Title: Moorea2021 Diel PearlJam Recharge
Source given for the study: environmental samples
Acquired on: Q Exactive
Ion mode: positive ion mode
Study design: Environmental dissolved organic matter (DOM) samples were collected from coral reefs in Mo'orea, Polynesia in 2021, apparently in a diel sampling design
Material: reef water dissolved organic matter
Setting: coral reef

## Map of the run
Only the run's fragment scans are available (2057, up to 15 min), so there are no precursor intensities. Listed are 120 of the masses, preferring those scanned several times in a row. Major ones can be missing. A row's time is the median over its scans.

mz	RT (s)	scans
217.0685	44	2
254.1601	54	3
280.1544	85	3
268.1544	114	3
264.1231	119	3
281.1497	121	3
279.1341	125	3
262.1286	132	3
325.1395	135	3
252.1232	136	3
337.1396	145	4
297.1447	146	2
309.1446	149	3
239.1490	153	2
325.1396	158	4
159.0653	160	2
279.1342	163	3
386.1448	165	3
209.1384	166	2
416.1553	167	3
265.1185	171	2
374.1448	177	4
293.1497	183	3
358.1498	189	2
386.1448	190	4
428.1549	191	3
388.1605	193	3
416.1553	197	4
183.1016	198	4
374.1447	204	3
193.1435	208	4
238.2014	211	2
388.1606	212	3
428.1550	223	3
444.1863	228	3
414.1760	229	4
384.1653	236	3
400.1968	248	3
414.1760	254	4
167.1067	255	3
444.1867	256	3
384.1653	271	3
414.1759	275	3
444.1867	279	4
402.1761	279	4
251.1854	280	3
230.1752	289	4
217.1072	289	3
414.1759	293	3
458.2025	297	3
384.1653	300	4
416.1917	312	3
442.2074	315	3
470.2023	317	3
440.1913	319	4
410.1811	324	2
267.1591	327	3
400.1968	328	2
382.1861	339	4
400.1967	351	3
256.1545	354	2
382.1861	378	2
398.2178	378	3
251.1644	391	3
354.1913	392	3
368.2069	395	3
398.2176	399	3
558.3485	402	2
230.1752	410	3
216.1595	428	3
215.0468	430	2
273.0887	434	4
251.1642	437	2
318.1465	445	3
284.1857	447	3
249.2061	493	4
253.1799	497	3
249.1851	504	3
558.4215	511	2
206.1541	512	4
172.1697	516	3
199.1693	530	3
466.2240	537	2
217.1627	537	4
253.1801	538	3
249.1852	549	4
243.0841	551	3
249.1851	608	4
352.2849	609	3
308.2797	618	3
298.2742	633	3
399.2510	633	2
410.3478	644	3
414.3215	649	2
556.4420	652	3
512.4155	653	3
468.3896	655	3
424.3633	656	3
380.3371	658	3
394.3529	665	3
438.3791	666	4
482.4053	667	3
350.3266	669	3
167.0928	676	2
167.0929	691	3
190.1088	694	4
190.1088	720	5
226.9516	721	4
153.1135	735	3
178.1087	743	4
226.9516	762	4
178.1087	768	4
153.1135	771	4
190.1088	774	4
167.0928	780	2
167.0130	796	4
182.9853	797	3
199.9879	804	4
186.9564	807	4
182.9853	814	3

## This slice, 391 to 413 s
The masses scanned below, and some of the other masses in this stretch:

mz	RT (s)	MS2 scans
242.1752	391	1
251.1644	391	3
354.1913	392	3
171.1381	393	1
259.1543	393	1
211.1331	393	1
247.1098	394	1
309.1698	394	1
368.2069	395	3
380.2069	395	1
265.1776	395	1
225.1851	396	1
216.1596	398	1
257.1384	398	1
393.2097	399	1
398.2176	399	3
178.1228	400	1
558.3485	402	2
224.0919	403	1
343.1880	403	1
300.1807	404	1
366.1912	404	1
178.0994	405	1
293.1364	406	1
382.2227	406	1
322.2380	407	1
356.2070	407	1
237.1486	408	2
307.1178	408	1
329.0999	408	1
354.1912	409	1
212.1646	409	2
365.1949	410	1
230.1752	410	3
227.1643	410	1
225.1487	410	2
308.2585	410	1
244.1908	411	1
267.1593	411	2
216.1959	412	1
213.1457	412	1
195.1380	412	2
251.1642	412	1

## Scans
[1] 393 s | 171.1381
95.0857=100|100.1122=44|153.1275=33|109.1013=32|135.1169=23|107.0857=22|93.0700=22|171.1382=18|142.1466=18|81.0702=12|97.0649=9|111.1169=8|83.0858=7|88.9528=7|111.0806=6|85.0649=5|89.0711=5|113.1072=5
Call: C10H19O2+; most likely C10H18O2 as [M+H]+. No structure assigned.
Annotated peaks:
- m/z 81.0702 C6H9+ (C4H10O2 lost)
- m/z 83.0858 C6H11+ (C4H8O2 lost)
- m/z 85.0649 C5H9O+ (C5H10O lost)
- m/z 93.0700 C7H9+
- m/z 95.0857 C7H11+ (C3H8O2 lost)
- m/z 97.0649 C6H9O+ (C4H10O lost)
- m/z 107.0857 C8H11+
- m/z 109.1013 C8H13+ (C2H6O2 lost)
- m/z 111.0806 C7H11O+ (C3H8O lost)
- m/z 111.1169 C8H15+ (C2H4O2 lost)
- m/z 135.1169 C10H15+ (2 H2O lost)
- m/z 153.1275 C10H17O+ (H2O lost)
- m/z 171.1382 C10H19O2+ precursor
Chance of each structure for C10H18O2 [M+H]+:
- 3-propan-2-ylheptane-2,6-dione, CC(=O)CCC(C(C)=O)C(C)C 0.11
- delta-Decalactone, CCCCCC1CCCC(=O)O1 0.08
- decane-2,9-dione, CC(=O)CCCCCCC(C)=O 0.04
- something else 0.77

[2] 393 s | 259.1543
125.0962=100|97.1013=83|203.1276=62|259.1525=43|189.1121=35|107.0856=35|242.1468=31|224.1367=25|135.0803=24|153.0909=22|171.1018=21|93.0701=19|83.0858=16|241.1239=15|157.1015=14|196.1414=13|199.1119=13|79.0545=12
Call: The ion is C13H23O5+.
Annotated peaks:
- m/z 79.0545 C6H7+
- m/z 83.0858 C6H11+
- m/z 93.0701 C7H9+
- m/z 97.1013 C7H13+
- m/z 107.0856 C8H11+
- m/z 125.0962 C8H13O+
- m/z 135.0803 C9H11O+
- m/z 153.0909 C9H13O2+
- m/z 157.1015 C12H13+
- m/z 171.1018 C9H15O3+ (C4H8O2 lost)
- m/z 189.1121 C9H17O4+ (C4H6O lost)
- m/z 203.1276 C10H19O4+ (C3H4O lost)
- m/z 259.1525 C13H23O5+ precursor

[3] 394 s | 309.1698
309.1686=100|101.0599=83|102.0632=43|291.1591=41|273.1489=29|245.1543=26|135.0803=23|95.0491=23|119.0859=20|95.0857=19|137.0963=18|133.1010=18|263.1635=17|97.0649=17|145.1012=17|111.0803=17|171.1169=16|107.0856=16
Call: C17H25O5+; most likely C17H24O5 as [M+H]+. No structure assigned.
Annotated peaks:
- m/z 95.0491 C6H7O+
- m/z 95.0857 C7H11+
- m/z 97.0649 C6H9O+
- m/z 101.0599 C5H9O2+
- m/z 107.0856 C8H11+
- m/z 111.0803 C7H11O+
- m/z 119.0859 C9H11+
- m/z 133.1010 C10H13+
- m/z 135.0803 C9H11O+
- m/z 137.0963 C9H13O+
- m/z 145.1012 C11H13+
- m/z 171.1169 C13H15+
- m/z 245.1543 C16H21O2+ (CH2O2 + H2O lost)
- m/z 263.1635 C16H23O3+ (CH2O2 lost)
- m/z 273.1489 C17H21O3+ (2 H2O lost)
- m/z 291.1591 C17H23O4+ (H2O lost)
- m/z 309.1686 C17H25O5+ precursor

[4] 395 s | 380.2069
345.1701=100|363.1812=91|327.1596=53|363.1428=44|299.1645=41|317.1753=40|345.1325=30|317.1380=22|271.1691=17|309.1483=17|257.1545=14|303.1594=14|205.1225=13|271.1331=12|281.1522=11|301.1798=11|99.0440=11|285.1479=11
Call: C20H30NO6+; most likely C20H26O6 as [M+NH4]+. No structure assigned.
Annotated peaks:
- m/z 99.0440 C5H7O2+
- m/z 205.1225 C13H17O2+
- m/z 257.1545 C17H21O2+
- m/z 271.1331 C17H19O3+
- m/z 271.1691 C18H23O2+
- m/z 285.1479 C18H21O3+
- m/z 299.1645 C19H23O3+
- m/z 301.1798 C19H25O3+ (CH5NO3 lost)
- m/z 303.1594 C18H23O4+ (C2H7NO2 lost)
- m/z 309.1483 C20H21O3+
- m/z 317.1380 C18H21O5+
- m/z 317.1753 C19H25O4+ (CH5NO2 lost)
- m/z 327.1596 C20H23O4+ (2 H2O + NH3 lost)
- m/z 345.1701 C20H25O5+ (H2O + NH3 lost)
- m/z 363.1812 C20H27O6+ (NH3 lost)

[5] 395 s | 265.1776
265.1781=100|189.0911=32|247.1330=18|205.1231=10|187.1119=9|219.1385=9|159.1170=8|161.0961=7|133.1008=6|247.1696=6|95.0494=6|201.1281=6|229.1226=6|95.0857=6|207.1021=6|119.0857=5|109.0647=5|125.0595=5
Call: Low-mass fragments fit 95.0857 C7H11+.

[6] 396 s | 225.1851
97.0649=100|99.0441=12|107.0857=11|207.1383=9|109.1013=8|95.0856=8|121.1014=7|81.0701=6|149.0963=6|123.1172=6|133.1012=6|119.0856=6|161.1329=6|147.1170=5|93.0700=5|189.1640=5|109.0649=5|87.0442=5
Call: The ion is C14H25O2+.
Annotated peaks:
- m/z 81.0701 C6H9+
- m/z 87.0442 C4H7O2+
- m/z 93.0700 C7H9+
- m/z 95.0856 C7H11+
- m/z 97.0649 C6H9O+
- m/z 99.0441 C5H7O2+
- m/z 107.0857 C8H11+
- m/z 109.0649 C7H9O+
- m/z 109.1013 C8H13+
- m/z 119.0856 C9H11+
- m/z 121.1014 C9H13+
- m/z 123.1172 C9H15+
- m/z 147.1170 C11H15+
- m/z 161.1329 C12H17+
- m/z 189.1640 C14H21+ (2 H2O lost)

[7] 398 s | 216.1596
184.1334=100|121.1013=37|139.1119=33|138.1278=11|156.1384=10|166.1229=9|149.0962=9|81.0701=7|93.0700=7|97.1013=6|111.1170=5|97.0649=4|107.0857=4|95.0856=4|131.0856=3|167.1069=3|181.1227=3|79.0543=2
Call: C11H22NO3+; most likely C11H21NO3 as [M+H]+. No structure assigned. Likely class: Fatty Acyls.
Annotated peaks:
- m/z 81.0701 C6H9+
- m/z 93.0700 C7H9+
- m/z 97.0649 C6H9O+
- m/z 97.1013 C7H13+
- m/z 111.1170 C8H15+
- m/z 121.1013 C9H13+
- m/z 138.1278 C9H16N+ (C2H6O3 lost)
- m/z 139.1119 C9H15O+ (C2H7NO2 lost)
- m/z 149.0962 C10H13O+
- m/z 156.1384 C9H18NO+ (C2H4O2 lost)
- m/z 166.1229 C10H16NO+
- m/z 184.1334 C10H18NO2+ (CH4O lost)

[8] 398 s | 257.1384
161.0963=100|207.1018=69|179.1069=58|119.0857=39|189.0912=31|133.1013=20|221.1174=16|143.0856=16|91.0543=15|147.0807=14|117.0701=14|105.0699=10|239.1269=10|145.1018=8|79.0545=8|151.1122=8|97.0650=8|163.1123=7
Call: C13H21O5+; most likely C13H20O5 as [M+H]+. No structure assigned.
Annotated peaks:
- m/z 79.0545 C6H7+
- m/z 91.0543 C7H7+
- m/z 97.0650 C6H9O+
- m/z 105.0699 C8H9+
- m/z 117.0701 C9H9+
- m/z 119.0857 C9H11+
- m/z 133.1013 C10H13+
- m/z 143.0856 C11H11+
- m/z 145.1018 C11H13+
- m/z 147.0807 C10H11O+
- m/z 151.1122 C10H15O+
- m/z 161.0963 C11H13O+
- m/z 163.1123 C11H15O+ (C2H6O4 lost)
- m/z 179.1069 C11H15O2+ (C2H6O3 lost)
- m/z 189.0912 C12H13O2+
- m/z 207.1018 C12H15O3+
- m/z 221.1174 C13H17O3+ (2 H2O lost)

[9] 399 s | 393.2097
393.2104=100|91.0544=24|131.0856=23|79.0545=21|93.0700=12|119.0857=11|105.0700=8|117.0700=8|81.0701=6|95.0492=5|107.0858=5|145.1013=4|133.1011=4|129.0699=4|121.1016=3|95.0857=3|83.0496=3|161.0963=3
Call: Candidate ion formulas, none certain: C22H33O4S+ 0.59; C16H34NaO9+ 0.30. Assuming C22H33O4S+: peaks explained: 161.0963 C11H13O+, 145.1013 C11H13+, 133.1011 C10H13+, 131.0856 C10H11+, 129.0699 C10H9+, 121.1016 C9H13+, 119.0857 C9H11+, 117.0700 C9H9+, 107.0858 C8H11+, 105.0700 C8H9+, 95.0857 C7H11+, 95.0492 C6H7O+, 93.0700 C7H9+, 91.0544 C7H7+, 83.0496 C5H7O+, 81.0701 C6H9+, 79.0545 C6H7+.

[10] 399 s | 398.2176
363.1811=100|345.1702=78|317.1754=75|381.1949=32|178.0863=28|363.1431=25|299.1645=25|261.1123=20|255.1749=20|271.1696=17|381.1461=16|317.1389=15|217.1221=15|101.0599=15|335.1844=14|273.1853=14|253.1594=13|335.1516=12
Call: The ion is C20H32NO7+.
Annotated peaks:
- m/z 101.0599 C5H9O2+
- m/z 178.0863 C10H12NO2+
- m/z 217.1221 C14H17O2+
- m/z 253.1594 C18H21O+
- m/z 255.1749 C18H23O+
- m/z 271.1696 C18H23O2+
- m/z 273.1853 C18H25O2+
- m/z 299.1645 C19H23O3+
- m/z 317.1389 C18H21O5+
- m/z 317.1754 C19H25O4+
- m/z 345.1702 C20H25O5+ (2 H2O + NH3 lost)
- m/z 363.1811 C20H27O6+ (H2O + NH3 lost)

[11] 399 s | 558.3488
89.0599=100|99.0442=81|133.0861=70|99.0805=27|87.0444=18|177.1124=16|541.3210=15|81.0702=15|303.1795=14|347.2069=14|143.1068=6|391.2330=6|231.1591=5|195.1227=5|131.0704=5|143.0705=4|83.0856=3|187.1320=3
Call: C25H52NO12+; most likely C25H48O12 as [M+NH4]+. No structure assigned.
Annotated peaks:
- m/z 81.0702 C6H9+
- m/z 87.0444 C4H7O2+
- m/z 89.0599 C4H9O2+
- m/z 99.0442 C5H7O2+
- m/z 99.0805 C6H11O+
- m/z 131.0704 C6H11O3+
- m/z 133.0861 C6H13O3+
- m/z 143.1068 C8H15O2+
- m/z 177.1124 C8H17O4+
- m/z 195.1227 C8H19O5+
- m/z 231.1591 C12H23O4+
- m/z 541.3210 C25H49O12+ (NH3 lost)

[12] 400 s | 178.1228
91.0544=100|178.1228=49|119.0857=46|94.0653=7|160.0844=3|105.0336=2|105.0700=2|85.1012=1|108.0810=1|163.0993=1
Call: The ion is C11H16NO+.
Annotated peaks:
- m/z 91.0544 C7H7+ (C4H9NO lost)
- m/z 94.0653 C6H8N+ (C5H8O lost)
- m/z 119.0857 C9H11+ (C2H5NO lost)
- m/z 178.1228 C11H16NO+ precursor

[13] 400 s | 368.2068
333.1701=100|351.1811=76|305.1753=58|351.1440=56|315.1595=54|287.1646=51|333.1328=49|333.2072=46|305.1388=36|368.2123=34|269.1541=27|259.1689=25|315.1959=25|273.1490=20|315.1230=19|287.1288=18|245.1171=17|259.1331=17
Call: C19H30NO6+; most likely C19H26O6 as [M+NH4]+. No structure assigned.
Annotated peaks:
- m/z 259.1331 C16H19O3+
- m/z 259.1689 C17H23O2+
- m/z 269.1541 C18H21O2+
- m/z 273.1490 C17H21O3+
- m/z 287.1288 C17H19O4+
- m/z 287.1646 C18H23O3+
- m/z 305.1388 C17H21O5+
- m/z 305.1753 C18H25O4+ (CH5NO2 lost)
- m/z 315.1595 C19H23O4+ (2 H2O + NH3 lost)
- m/z 333.1701 C19H25O5+ (H2O + NH3 lost)
- m/z 351.1811 C19H27O6+ (NH3 lost)

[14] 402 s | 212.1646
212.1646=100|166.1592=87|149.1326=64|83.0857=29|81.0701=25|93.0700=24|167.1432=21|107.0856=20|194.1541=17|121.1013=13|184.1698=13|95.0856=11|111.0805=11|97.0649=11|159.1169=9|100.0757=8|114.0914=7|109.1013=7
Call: The ion is C12H22NO2+.
Annotated peaks:
- m/z 81.0701 C6H9+
- m/z 83.0857 C6H11+
- m/z 93.0700 C7H9+
- m/z 95.0856 C7H11+
- m/z 97.0649 C6H9O+
- m/z 100.0757 C5H10NO+
- m/z 107.0856 C8H11+
- m/z 109.1013 C8H13+
- m/z 111.0805 C7H11O+
- m/z 114.0914 C6H12NO+ (C6H10O lost)
- m/z 121.1013 C9H13+ (C3H9NO2 lost)
- m/z 149.1326 C11H17+ (CH5NO2 lost)
- m/z 159.1169 C12H15+ (2 H2O + NH3 lost)
- m/z 166.1592 C11H20N+ (CH2O2 lost)
- m/z 167.1432 C11H19O+ (CH3NO lost)
- m/z 184.1698 C11H22NO+ (CO lost)
- m/z 194.1541 C12H20NO+ (H2O lost)
- m/z 212.1646 C12H22NO2+ precursor

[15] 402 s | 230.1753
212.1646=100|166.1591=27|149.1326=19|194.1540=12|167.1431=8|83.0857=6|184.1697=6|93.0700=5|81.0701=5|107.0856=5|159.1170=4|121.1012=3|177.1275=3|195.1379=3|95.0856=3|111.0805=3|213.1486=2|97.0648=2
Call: C12H24NO3+; most likely C12H23NO3 as [M+H]+. No structure assigned.
Annotated peaks:
- m/z 81.0701 C6H9+
- m/z 83.0857 C6H11+
- m/z 93.0700 C7H9+
- m/z 107.0856 C8H11+
- m/z 149.1326 C11H17+
- m/z 166.1591 C11H20N+ (CH2O2 + H2O lost)
- m/z 167.1431 C11H19O+ (CH5NO2 lost)
- m/z 184.1697 C11H22NO+ (CH2O2 lost)
- m/z 194.1540 C12H20NO+ (2 H2O lost)
- m/z 212.1646 C12H22NO2+ (H2O lost)
Chance of each structure for C12H23NO3 [M+H]+:
- 12-amino-12-oxododecanoic acid, NC(=O)CCCCCCCCCCC(=O)O (in silico) 0.21
- something else 0.79

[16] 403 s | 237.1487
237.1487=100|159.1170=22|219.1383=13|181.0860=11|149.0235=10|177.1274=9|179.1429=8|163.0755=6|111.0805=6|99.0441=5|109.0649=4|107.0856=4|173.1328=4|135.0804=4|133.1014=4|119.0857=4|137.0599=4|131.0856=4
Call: C14H21O3+; most likely C14H20O3 as [M+H]+. No structure assigned.
Annotated peaks:
- m/z 99.0441 C5H7O2+
- m/z 107.0856 C8H11+
- m/z 109.0649 C7H9O+
- m/z 111.0805 C7H11O+
- m/z 119.0857 C9H11+
- m/z 131.0856 C10H11+
- m/z 133.1014 C10H13+
- m/z 135.0804 C9H11O+
- m/z 137.0599 C8H9O2+
- m/z 159.1170 C12H15+ (C2H6O3 lost)
- m/z 163.0755 C10H11O2+ (C4H10O lost)
- m/z 173.1328 C13H17+ (CH2O2 + H2O lost)
- m/z 177.1274 C12H17O+ (C2H4O2 lost)
- m/z 179.1429 C12H19O+ (C2H2O2 lost)
- m/z 181.0860 C10H13O3+ (C4H8 lost)
- m/z 219.1383 C14H19O2+ (H2O lost)
- m/z 237.1487 C14H21O3+ precursor

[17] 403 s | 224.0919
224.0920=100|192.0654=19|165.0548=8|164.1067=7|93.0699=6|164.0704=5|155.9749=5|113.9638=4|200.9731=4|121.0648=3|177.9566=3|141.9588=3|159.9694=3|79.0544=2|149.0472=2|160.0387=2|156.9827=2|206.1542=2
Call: The ion is C11H14NO4+.
Annotated peaks:
- m/z 79.0544 C6H7+
- m/z 93.0699 C7H9+
- m/z 121.0648 C8H9O+
- m/z 149.0472 C8H7NO2+•
- m/z 160.0387 C9H6NO2+
- m/z 164.0704 C9H10NO2+ (C2H4O2 lost)
- m/z 165.0548 C9H9O3+ (C2H5NO lost)
- m/z 192.0654 C10H10NO3+ (CH4O lost)
- m/z 224.0920 C11H14NO4+ precursor

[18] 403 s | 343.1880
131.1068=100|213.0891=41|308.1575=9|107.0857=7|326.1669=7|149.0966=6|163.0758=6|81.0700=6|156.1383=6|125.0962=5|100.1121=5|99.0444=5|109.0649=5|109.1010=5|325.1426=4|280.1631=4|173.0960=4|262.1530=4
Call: Low-mass fragments fit 156.1383 C9H18NO+, 149.0966 C10H13O+, 131.1068 C7H15O2+, 125.0962 C8H13O+, 109.1010 C8H13+, 109.0649 C7H9O+, 107.0857 C8H11+, 100.1121 C6H14N+, 99.0444 C5H7O2+, 81.0700 C6H9+.

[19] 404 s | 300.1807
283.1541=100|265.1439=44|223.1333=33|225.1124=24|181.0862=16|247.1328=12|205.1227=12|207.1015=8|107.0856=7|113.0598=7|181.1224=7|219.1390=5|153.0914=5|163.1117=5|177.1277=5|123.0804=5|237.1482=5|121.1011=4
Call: C15H26NO5+; most likely C15H22O5 as [M+NH4]+. No structure assigned.
Annotated peaks:
- m/z 107.0856 C8H11+
- m/z 113.0598 C6H9O2+
- m/z 121.1011 C9H13+
- m/z 123.0804 C8H11O+
- m/z 153.0914 C9H13O2+
- m/z 163.1117 C11H15O+
- m/z 177.1277 C12H17O+
- m/z 181.0862 C10H13O3+
- m/z 181.1224 C11H17O2+
- m/z 205.1227 C13H17O2+
- m/z 207.1015 C12H15O3+
- m/z 219.1390 C14H19O2+
- m/z 223.1333 C13H19O3+ (C2H7NO2 lost)
- m/z 225.1124 C12H17O4+ (C3H9NO lost)
- m/z 237.1482 C14H21O3+ (CH5NO2 lost)
- m/z 247.1328 C15H19O3+ (2 H2O + NH3 lost)
- m/z 265.1439 C15H21O4+ (H2O + NH3 lost)
- m/z 283.1541 C15H23O5+ (NH3 lost)

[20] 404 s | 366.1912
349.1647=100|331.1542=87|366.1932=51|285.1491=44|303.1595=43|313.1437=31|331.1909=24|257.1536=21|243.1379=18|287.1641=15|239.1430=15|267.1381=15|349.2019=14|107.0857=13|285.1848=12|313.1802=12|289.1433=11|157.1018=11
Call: The ion is C19H28NO6+.
Annotated peaks:
- m/z 107.0857 C8H11+
- m/z 157.1018 C12H13+
- m/z 239.1430 C17H19O+
- m/z 243.1379 C16H19O2+
- m/z 257.1536 C17H21O2+
- m/z 267.1381 C18H19O2+
- m/z 285.1491 C18H21O3+
- m/z 287.1641 C18H23O3+ (CH5NO3 lost)
- m/z 289.1433 C17H21O4+ (C2H7NO2 lost)
- m/z 303.1595 C18H23O4+ (CH5NO2 lost)
- m/z 313.1437 C19H21O4+ (2 H2O + NH3 lost)
- m/z 331.1542 C19H23O5+ (H2O + NH3 lost)
- m/z 349.1647 C19H25O6+ (NH3 lost)
- m/z 366.1932 C19H28NO6+ precursor

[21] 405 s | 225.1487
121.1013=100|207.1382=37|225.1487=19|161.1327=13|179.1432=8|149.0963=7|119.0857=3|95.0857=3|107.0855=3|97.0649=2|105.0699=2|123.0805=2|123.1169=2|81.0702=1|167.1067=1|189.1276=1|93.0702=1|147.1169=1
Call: C13H21O3+; most likely C13H20O3 as [M+H]+. No structure assigned.
Annotated peaks:
- m/z 121.1013 C9H13+
- m/z 149.0963 C10H13O+ (C3H8O2 lost)
- m/z 161.1327 C12H17+ (CH2O2 + H2O lost)
- m/z 179.1432 C12H19O+ (CH2O2 lost)
- m/z 207.1382 C13H19O2+ (H2O lost)
- m/z 225.1487 C13H21O3+ precursor

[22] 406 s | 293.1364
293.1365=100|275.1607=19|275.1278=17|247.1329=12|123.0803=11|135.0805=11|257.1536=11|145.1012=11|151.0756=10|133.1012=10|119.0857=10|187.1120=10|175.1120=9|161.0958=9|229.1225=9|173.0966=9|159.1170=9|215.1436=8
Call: The ion is C14H22NaO5+. Another ion of the same compound would help confirm this.
Annotated peaks:
- m/z 119.0857 C9H11+
- m/z 123.0803 C8H11O+
- m/z 133.1012 C10H13+
- m/z 135.0805 C9H11O+
- m/z 145.1012 C11H13+
- m/z 151.0756 C9H11O2+
- m/z 159.1170 C12H15+
- m/z 161.0958 C11H13O+
- m/z 173.0966 C12H13O+
- m/z 175.1120 C12H15O+
- m/z 187.1120 C13H15O+
- m/z 293.1365 C14H22NaO5+ precursor

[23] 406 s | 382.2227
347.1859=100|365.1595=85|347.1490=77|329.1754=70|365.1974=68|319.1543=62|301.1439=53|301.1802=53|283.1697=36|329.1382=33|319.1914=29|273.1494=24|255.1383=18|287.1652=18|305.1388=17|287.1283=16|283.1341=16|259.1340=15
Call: C20H32NO6+; most likely C20H28O6 as [M+NH4]+. No structure assigned.
Annotated peaks:
- m/z 255.1383 C17H19O2+
- m/z 273.1494 C17H21O3+
- m/z 283.1341 C18H19O3+
- m/z 283.1697 C19H23O2+
- m/z 287.1283 C17H19O4+
- m/z 287.1652 C18H23O3+
- m/z 301.1439 C18H21O4+
- m/z 301.1802 C19H25O3+
- m/z 305.1388 C17H21O5+
- m/z 319.1543 C18H23O5+
- m/z 319.1914 C19H27O4+ (CH5NO2 lost)
- m/z 329.1754 C20H25O4+ (2 H2O + NH3 lost)
- m/z 347.1859 C20H27O5+ (H2O + NH3 lost)

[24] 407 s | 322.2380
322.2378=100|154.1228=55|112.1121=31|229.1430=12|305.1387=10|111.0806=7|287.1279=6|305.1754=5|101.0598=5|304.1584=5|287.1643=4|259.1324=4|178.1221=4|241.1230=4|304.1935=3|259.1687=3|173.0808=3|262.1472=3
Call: The ion is C19H32NO3+.
Annotated peaks:
- m/z 101.0598 C5H9O2+
- m/z 111.0806 C7H11O+
- m/z 112.1121 C7H14N+
- m/z 154.1228 C9H16NO+
- m/z 178.1221 C11H16NO+
- m/z 259.1687 C17H23O2+
- m/z 322.2378 C19H32NO3+ precursor

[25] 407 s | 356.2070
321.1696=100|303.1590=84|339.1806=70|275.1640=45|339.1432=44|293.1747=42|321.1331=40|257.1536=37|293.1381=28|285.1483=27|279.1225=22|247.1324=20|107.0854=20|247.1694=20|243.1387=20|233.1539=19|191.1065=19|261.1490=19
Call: C18H30NO6+; most likely C18H26O6 as [M+NH4]+. No structure assigned.
Annotated peaks:
- m/z 107.0854 C8H11+
- m/z 191.1065 C12H15O2+
- m/z 233.1539 C15H21O2+
- m/z 243.1387 C16H19O2+
- m/z 247.1324 C15H19O3+
- m/z 247.1694 C16H23O2+
- m/z 257.1536 C17H21O2+
- m/z 261.1490 C16H21O3+
- m/z 275.1640 C17H23O3+
- m/z 279.1225 C15H19O5+
- m/z 285.1483 C18H21O3+
- m/z 293.1381 C16H21O5+
- m/z 293.1747 C17H25O4+ (CH5NO2 lost)
- m/z 303.1590 C18H23O4+ (2 H2O + NH3 lost)
- m/z 321.1696 C18H25O5+ (H2O + NH3 lost)
- m/z 339.1806 C18H27O6+ (NH3 lost)

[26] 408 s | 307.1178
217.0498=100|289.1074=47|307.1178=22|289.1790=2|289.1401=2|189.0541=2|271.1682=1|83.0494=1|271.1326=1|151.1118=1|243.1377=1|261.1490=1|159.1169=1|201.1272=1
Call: C16H19O6+; most likely C16H18O6 as [M+H]+. No structure assigned.
Annotated peaks:
- m/z 217.0498 C12H9O4+ (C4H10O2 lost)
- m/z 289.1074 C16H17O5+ (H2O lost)
- m/z 307.1178 C16H19O6+ precursor

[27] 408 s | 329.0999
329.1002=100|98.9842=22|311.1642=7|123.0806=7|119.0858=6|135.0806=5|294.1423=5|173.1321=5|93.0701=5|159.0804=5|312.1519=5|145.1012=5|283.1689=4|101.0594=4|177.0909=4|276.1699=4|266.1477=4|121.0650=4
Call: Elutes with scan 26, and together they fit one molecule, C16H18O6, as [M+H]+ there and [M+Na]+ here. From this scan alone: C13H22KO7+; most likely C13H22O7 as [M+K]+. No structure assigned. Another ion of the same compound would help confirm this.
Annotated peaks:
- m/z 93.0701 C7H9+
- m/z 98.9842 C2H4KO2+
- m/z 101.0594 C5H9O2+
- m/z 119.0858 C9H11+
- m/z 121.0650 C8H9O+
- m/z 123.0806 C8H11O+
- m/z 135.0806 C9H11O+
- m/z 145.1012 C11H13+
- m/z 159.0804 C11H11O+
- m/z 177.0909 C11H13O2+
- m/z 329.1002 C13H22KO7+ precursor

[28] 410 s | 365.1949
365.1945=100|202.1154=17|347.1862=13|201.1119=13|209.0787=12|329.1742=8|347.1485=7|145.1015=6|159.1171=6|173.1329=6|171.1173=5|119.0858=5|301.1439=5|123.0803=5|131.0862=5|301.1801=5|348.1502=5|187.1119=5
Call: Elutes with scan 23, and together they fit one molecule, C20H28O6, as [M+NH4]+ there and [M+H]+ here. Going by this scan only: Mass differences fit 2 H2O to 329.1742, CH2O2 + H2O to 301.1801. Low-mass fragments fit 173.1329 C13H17+, 171.1173 C13H15+, 159.1171 C12H15+, 145.1015 C11H13+, 131.0862 C10H11+, 123.0803 C8H11O+, 119.0858 C9H11+.

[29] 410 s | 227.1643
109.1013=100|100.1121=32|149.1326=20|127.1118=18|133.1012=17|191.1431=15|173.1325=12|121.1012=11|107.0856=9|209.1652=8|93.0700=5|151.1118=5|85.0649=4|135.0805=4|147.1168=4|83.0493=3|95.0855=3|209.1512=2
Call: C13H23O3+; most likely C13H22O3 as [M+H]+. No structure assigned.
Annotated peaks:
- m/z 85.0649 C5H9O+
- m/z 93.0700 C7H9+
- m/z 107.0856 C8H11+
- m/z 109.1013 C8H13+
- m/z 121.1012 C9H13+
- m/z 127.1118 C8H15O+
- m/z 133.1012 C10H13+
- m/z 149.1326 C11H17+ (C2H6O3 lost)
- m/z 151.1118 C10H15O+ (C3H8O2 lost)
- m/z 173.1325 C13H17+ (3 H2O lost)
- m/z 191.1431 C13H19O+ (2 H2O lost)

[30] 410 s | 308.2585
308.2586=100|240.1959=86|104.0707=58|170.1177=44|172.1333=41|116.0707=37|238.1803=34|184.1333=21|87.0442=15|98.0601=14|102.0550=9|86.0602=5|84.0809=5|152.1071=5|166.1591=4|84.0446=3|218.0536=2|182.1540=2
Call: The ion is C19H34NO2+.
Annotated peaks:
- m/z 84.0809 C5H10N+
- m/z 86.0602 C4H8NO+
- m/z 87.0442 C4H7O2+
- m/z 98.0601 C5H8NO+
- m/z 102.0550 C4H8NO2+
- m/z 104.0707 C4H10NO2+
- m/z 116.0707 C5H10NO2+
- m/z 152.1071 C9H14NO+
- m/z 166.1591 C11H20N+
- m/z 170.1177 C9H16NO2+
- m/z 172.1333 C9H18NO2+
- m/z 184.1333 C10H18NO2+
- m/z 238.1803 C14H24NO2+ (C5H10 lost)
- m/z 240.1959 C14H26NO2+ (C5H8 lost)
- m/z 308.2586 C19H34NO2+ precursor

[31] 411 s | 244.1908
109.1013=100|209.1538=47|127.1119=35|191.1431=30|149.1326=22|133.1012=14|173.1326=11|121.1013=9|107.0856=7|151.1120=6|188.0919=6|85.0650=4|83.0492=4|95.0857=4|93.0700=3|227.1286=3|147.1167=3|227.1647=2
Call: Comes out with scan 29, and the two masses fit one molecule, C13H22O3, as [M+H]+ there and [M+NH4]+ here. The ion is then C13H26NO3+.
Annotated peaks:
- m/z 85.0650 C5H9O+
- m/z 107.0856 C8H11+
- m/z 109.1013 C8H13+
- m/z 121.1013 C9H13+
- m/z 127.1119 C8H15O+
- m/z 133.1012 C10H13+
- m/z 149.1326 C11H17+
- m/z 151.1120 C10H15O+
- m/z 173.1326 C13H17+
- m/z 191.1431 C13H19O+ (2 H2O + NH3 lost)
- m/z 209.1538 C13H21O2+ (H2O + NH3 lost)

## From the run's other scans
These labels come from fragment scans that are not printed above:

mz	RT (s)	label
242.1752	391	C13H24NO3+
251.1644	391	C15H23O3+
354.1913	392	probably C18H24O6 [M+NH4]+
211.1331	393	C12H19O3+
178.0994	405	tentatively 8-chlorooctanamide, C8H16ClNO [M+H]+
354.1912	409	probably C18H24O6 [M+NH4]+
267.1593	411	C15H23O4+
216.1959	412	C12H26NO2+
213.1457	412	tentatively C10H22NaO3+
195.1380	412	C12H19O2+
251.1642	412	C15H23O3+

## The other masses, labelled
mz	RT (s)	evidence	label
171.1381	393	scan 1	probably C10H18O2 [M+H]+
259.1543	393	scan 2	C13H23O5+
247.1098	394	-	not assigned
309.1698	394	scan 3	probably C17H24O5 [M+H]+
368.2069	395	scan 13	probably C19H26O6 [M+NH4]+
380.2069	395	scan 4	probably C20H26O6 [M+NH4]+
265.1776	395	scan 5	not assigned
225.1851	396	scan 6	C14H25O2+
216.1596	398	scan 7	probably C11H21NO3 [M+H]+
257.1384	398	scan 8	probably C13H20O5 [M+H]+
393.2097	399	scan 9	not assigned
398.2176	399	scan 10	C20H32NO7+
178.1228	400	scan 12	C11H16NO+
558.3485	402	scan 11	probably C25H48O12 [M+NH4]+
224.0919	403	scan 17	C11H14NO4+
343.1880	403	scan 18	not assigned
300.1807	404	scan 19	probably C15H22O5 [M+NH4]+
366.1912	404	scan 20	C19H28NO6+
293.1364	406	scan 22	probably C14H22NaO5+
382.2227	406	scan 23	probably C20H28O6 [M+NH4]+
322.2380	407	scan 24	C19H32NO3+
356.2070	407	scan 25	probably C18H26O6 [M+NH4]+
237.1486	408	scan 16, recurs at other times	probably C14H20O3 [M+H]+ (perhaps background, or a peak's tail)
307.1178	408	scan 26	probably C16H18O6 [M+H]+
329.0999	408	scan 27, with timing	probably C13H22O7 [M+K]+, though it may just be [M+Na]+ of the molecule that gives 307.1178 (C16H18O6)
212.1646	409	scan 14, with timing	probably [M+H-H2O]+ of the molecule that gives 230.1752 (C12H23NO3)
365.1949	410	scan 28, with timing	probably [M+H]+ of the molecule that gives 382.2227 (C20H28O6)
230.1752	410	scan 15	probably C12H23NO3 [M+H]+
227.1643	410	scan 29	probably C13H22O3 [M+H]+
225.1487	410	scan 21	probably C13H20O3 [M+H]+
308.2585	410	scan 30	C19H34NO2+
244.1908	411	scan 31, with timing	probably [M+NH4]+ of the molecule that gives 227.1643 (C13H22O3)

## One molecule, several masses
- At 406 s, 2 masses probably come from one molecule, C20H28O6: 382.2227 [M+NH4]+ and 365.1949 [M+H]+.
- At 410 s, 2 masses probably come from one molecule, C12H23NO3: 230.1752 [M+H]+ and 212.1646 [M+H-H2O]+.
- At 410 s, 2 masses probably come from one molecule, C13H22O3: 227.1643 [M+H]+ and 244.1908 [M+NH4]+.